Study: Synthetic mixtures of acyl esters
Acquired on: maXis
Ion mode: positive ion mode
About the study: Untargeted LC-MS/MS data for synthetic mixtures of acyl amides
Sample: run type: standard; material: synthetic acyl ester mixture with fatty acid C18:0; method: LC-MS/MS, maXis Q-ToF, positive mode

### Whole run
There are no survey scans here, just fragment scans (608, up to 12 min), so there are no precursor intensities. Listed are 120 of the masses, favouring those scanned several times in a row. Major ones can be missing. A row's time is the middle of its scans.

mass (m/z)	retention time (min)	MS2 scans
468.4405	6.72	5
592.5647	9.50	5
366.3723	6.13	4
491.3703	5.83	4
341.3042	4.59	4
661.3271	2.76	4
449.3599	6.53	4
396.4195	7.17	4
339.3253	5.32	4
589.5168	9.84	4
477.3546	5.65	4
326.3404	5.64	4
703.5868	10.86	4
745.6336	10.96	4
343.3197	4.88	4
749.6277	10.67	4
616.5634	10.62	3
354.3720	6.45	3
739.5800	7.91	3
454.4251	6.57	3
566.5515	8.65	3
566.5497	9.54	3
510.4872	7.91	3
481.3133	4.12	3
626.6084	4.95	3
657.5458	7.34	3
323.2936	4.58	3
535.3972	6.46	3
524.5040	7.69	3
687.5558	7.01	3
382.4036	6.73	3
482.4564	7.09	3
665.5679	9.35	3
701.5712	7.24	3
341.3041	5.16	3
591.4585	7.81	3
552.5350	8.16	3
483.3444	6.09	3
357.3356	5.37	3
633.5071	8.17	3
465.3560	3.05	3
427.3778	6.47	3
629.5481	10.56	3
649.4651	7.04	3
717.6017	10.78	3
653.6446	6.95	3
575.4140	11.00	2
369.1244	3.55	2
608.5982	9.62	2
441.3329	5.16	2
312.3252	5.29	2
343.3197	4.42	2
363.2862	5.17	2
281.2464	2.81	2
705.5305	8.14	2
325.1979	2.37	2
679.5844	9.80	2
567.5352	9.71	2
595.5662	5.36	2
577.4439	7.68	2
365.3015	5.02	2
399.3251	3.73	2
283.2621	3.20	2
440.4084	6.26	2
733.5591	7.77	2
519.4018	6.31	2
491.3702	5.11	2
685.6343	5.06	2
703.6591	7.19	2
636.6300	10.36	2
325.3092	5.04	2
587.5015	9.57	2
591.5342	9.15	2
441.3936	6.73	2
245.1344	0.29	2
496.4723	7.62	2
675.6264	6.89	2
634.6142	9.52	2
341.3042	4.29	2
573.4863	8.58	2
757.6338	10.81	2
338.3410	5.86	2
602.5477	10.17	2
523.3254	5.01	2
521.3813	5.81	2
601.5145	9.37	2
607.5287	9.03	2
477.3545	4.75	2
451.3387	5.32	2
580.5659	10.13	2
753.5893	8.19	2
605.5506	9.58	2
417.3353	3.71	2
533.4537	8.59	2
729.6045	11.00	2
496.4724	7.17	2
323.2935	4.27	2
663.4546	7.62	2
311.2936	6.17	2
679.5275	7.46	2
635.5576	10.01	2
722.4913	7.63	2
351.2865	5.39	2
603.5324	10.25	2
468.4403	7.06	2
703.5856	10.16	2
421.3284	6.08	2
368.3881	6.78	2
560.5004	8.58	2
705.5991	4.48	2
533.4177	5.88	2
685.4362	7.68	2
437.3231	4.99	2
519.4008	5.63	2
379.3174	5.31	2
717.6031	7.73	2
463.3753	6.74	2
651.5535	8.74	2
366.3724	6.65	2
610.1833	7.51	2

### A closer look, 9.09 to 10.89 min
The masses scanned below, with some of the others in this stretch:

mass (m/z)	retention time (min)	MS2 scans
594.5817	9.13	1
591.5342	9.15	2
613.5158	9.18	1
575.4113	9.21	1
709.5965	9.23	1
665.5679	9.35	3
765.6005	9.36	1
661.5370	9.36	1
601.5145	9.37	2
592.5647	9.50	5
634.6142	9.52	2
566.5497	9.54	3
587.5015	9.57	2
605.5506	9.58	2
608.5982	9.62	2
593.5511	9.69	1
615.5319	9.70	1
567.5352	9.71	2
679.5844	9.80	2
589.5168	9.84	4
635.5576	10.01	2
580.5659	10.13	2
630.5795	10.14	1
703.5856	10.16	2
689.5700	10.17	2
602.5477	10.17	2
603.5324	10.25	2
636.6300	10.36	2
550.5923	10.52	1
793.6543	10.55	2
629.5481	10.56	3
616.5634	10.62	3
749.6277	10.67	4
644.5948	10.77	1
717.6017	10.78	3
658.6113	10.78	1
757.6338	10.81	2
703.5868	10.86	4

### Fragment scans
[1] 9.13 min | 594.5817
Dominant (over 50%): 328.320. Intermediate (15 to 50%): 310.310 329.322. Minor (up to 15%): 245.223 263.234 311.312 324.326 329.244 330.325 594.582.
The ion is C38H76NO3+. This scan alone may not settle the call. (p = 0.95).
Assigned peaks:
310.310: C20H40NO+
328.320: C20H42NO2+
594.582: C38H76NO3+ (precursor)

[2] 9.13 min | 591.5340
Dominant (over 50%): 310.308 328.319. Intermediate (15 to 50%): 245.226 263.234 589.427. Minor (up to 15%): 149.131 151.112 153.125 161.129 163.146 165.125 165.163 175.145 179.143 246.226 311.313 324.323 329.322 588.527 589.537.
Tentative composition C38H71O4+. Much of the strong signal is not assigned to this ion.

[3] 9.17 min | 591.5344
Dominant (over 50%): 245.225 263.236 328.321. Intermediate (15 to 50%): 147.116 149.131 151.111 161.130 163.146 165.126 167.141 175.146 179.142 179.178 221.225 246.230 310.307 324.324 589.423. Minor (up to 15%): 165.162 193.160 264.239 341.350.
The ion is C38H71O4+. (p = 0.94).
Assigned peaks:
147.116: C11H15+
149.131: C11H17+
151.111: C10H15O+
161.130: C12H17+
165.126: C11H17O+
165.162: C12H21+
167.141: C11H19O+
175.146: C13H19+
179.142: C12H19O+
179.178: C13H23+
221.225: C16H29+
245.225: C18H29+
263.236: C18H31O+

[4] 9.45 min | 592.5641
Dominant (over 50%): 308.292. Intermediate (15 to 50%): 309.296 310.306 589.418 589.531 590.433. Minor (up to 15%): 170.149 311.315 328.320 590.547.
[M+H]+ of C38H73NO3; a weak lead is 2-[[(Z)-octadec-9-enoyl]amino]ethyl octadecanoate, CCCCCCCCC=CCCCCCCCC(=O)NCCOC(=O)CCCCCCCCCCCCCCCCC or something close to it. Much of the strong signal is not assigned to this ion.

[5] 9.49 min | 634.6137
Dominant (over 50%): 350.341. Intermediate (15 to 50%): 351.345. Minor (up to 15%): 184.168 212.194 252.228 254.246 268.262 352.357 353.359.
Tentative composition C41H80NO3+. (p = 0.78).
Assigned peaks:
268.262: C17H34NO+
350.341: C23H44NO+

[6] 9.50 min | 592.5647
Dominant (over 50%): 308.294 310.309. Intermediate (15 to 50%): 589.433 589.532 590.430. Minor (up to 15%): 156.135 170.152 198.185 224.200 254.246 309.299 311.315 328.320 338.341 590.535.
[M+H]+ of C38H73NO3; a weak lead is 2-[[(Z)-octadec-9-enoyl]amino]ethyl octadecanoate, CCCCCCCCC=CCCCCCCCC(=O)NCCOC(=O)CCCCCCCCCCCCCCCCC or something close to it. (p = 0.50).
Assigned peaks:
170.152: C10H20NO+
198.185: C12H24NO+
254.246: C16H32NO+
308.294: C20H38NO+
310.309: C20H40NO+
328.320: C20H42NO2+
338.341: C22H44NO+
Structure candidates for C38H73NO3 [M+H]+, most likely first:
2-[[(Z)-octadec-9-enoyl]amino]ethyl octadecanoate, CCCCCCCCC=CCCCCCCCC(=O)NCCOC(=O)CCCCCCCCCCCCCCCCC: 0.36
N-(2-hydroxyethyl)-N-[(Z)-octadec-9-enoyl]octadecanamide, CCCCCCCCC=CCCCCCCCC(=O)N(CCO)C(=O)CCCCCCCCCCCCCCCCC: 0.13
other: 0.51

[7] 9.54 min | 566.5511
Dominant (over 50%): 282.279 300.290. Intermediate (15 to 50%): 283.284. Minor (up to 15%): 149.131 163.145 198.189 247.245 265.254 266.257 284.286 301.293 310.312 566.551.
Tentative composition C36H72NO3+. The call may need more than this one scan.

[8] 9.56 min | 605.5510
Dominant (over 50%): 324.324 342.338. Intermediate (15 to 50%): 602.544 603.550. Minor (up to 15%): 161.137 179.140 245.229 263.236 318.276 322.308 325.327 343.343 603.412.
The ion is C39H73O4+. This scan alone may not settle the call. Much of the strong signal is not assigned to this ion.

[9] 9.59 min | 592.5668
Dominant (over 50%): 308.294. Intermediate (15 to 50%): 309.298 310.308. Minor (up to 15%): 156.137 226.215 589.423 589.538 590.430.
C38H74NO3+; most likely C38H73NO3 as [M+H]+. No structure assigned. (p = 0.76).
Assigned peaks:
308.294: C20H38NO+
310.308: C20H40NO+
Structure candidates for C38H73NO3 [M+H]+, most likely first:
2-[[(Z)-octadec-9-enoyl]amino]ethyl octadecanoate, CCCCCCCCC=CCCCCCCCC(=O)NCCOC(=O)CCCCCCCCCCCCCCCCC: 0.36
N-(2-hydroxyethyl)-N-[(Z)-octadec-9-enoyl]octadecanamide, CCCCCCCCC=CCCCCCCCC(=O)N(CCO)C(=O)CCCCCCCCCCCCCCCCC: 0.13
other: 0.51

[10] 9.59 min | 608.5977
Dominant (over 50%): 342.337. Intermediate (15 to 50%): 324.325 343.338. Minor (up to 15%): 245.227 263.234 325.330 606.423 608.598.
The ion is C39H78NO3+.

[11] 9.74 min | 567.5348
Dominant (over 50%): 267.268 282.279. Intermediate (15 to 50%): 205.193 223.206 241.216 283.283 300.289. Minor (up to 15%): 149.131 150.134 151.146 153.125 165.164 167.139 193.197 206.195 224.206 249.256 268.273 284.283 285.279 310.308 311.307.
The ion is C36H71O4+. This scan alone may not settle the call. Much of the strong signal is not assigned to this ion.

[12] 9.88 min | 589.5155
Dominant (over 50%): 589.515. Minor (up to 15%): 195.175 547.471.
The ion is C36H70NaO4+. Another ion of the same compound would help confirm this.

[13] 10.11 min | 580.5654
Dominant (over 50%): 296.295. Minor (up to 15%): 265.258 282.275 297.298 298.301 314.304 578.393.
The ion is C37H74NO3+.

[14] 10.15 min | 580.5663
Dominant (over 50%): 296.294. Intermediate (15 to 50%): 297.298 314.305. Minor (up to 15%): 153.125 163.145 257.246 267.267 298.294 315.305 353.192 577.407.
The ion is C37H74NO3+. (p = 0.97).
Assigned peaks:
257.246: C16H33O2+
267.267: C18H35O+
296.294: C19H38NO+

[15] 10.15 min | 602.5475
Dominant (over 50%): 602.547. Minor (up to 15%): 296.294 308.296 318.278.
The ion is C37H73NNaO3+. Another ion of the same compound would help confirm this. (p = 0.95).
Assigned peaks:
296.294: C19H38NO+
318.278: C21H36NO+
602.547: C37H73NNaO3+ (precursor)

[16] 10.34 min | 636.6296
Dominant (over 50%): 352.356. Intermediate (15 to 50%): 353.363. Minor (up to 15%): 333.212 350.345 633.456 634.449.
The ion is C41H82NO3+. (p = 1.00).
Assigned peaks:
352.356: C23H46NO+

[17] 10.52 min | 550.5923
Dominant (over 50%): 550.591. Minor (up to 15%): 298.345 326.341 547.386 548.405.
The ion is C37H76NO+. (p = 0.99).
Assigned peaks:
298.345: C20H44N+
326.341: C21H44NO+
550.591: C37H76NO+ (precursor)

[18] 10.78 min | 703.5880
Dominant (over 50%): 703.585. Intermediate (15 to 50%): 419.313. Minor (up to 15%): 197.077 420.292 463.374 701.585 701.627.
Tentative composition C44H79O6+. (p = 0.65).
Assigned peaks:
419.313: C26H43O4+
463.374: C29H51O4+
703.585: C44H79O6+ (precursor)

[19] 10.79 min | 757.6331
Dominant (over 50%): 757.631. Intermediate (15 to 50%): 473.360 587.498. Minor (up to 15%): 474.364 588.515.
Tentative composition C48H85O6+. (p = 0.81).
Assigned peaks:
473.360: C30H49O4+
587.498: C38H67O4+
757.631: C48H85O6+ (precursor)
Structure candidates for C48H84O6 [M+H]+, most likely first:
CCCCCCCCCCCCCCCCCC(=O)OCC1(COC(=O)CCCCCCCCCCCCCCCCC)COC(c2ccccc2)OC1: 0.24
other: 0.76

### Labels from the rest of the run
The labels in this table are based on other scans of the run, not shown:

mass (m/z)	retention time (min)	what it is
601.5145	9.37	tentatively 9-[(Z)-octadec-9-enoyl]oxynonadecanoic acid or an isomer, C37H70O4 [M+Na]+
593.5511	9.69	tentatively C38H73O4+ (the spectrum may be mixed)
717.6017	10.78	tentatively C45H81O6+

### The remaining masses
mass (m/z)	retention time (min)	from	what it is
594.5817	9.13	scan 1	probably C38H76NO3+
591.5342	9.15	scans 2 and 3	tentatively C38H71O4+ (the spectrum may be mixed)
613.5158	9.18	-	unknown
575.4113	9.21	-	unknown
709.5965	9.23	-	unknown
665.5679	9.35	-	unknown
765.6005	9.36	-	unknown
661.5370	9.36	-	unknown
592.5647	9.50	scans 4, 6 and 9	tentatively 2-[[(Z)-octadec-9-enoyl]amino]ethyl octadecanoate or an isomer, C38H73NO3 [M+H]+ (the spectrum may be mixed)
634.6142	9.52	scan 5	tentatively C41H80NO3+
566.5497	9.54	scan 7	tentatively C36H72NO3+
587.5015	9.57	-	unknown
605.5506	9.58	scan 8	probably C39H73O4+ (the spectrum may be mixed)
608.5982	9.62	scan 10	probably C39H78NO3+
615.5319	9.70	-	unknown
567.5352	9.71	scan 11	probably C36H71O4+ (the spectrum may be mixed)
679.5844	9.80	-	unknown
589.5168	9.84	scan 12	probably C36H70NaO4+
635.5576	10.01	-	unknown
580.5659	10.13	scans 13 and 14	probably C37H74NO3+
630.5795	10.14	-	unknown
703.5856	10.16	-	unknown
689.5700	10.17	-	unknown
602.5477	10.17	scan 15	probably C37H73NNaO3+
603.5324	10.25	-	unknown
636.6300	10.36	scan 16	C41H82NO3+
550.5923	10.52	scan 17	C37H76NO+
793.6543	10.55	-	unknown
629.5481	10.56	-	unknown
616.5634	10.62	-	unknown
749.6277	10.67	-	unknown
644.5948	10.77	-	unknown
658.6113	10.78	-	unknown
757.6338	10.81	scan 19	tentatively C48H85O6+
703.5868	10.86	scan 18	tentatively C44H79O6+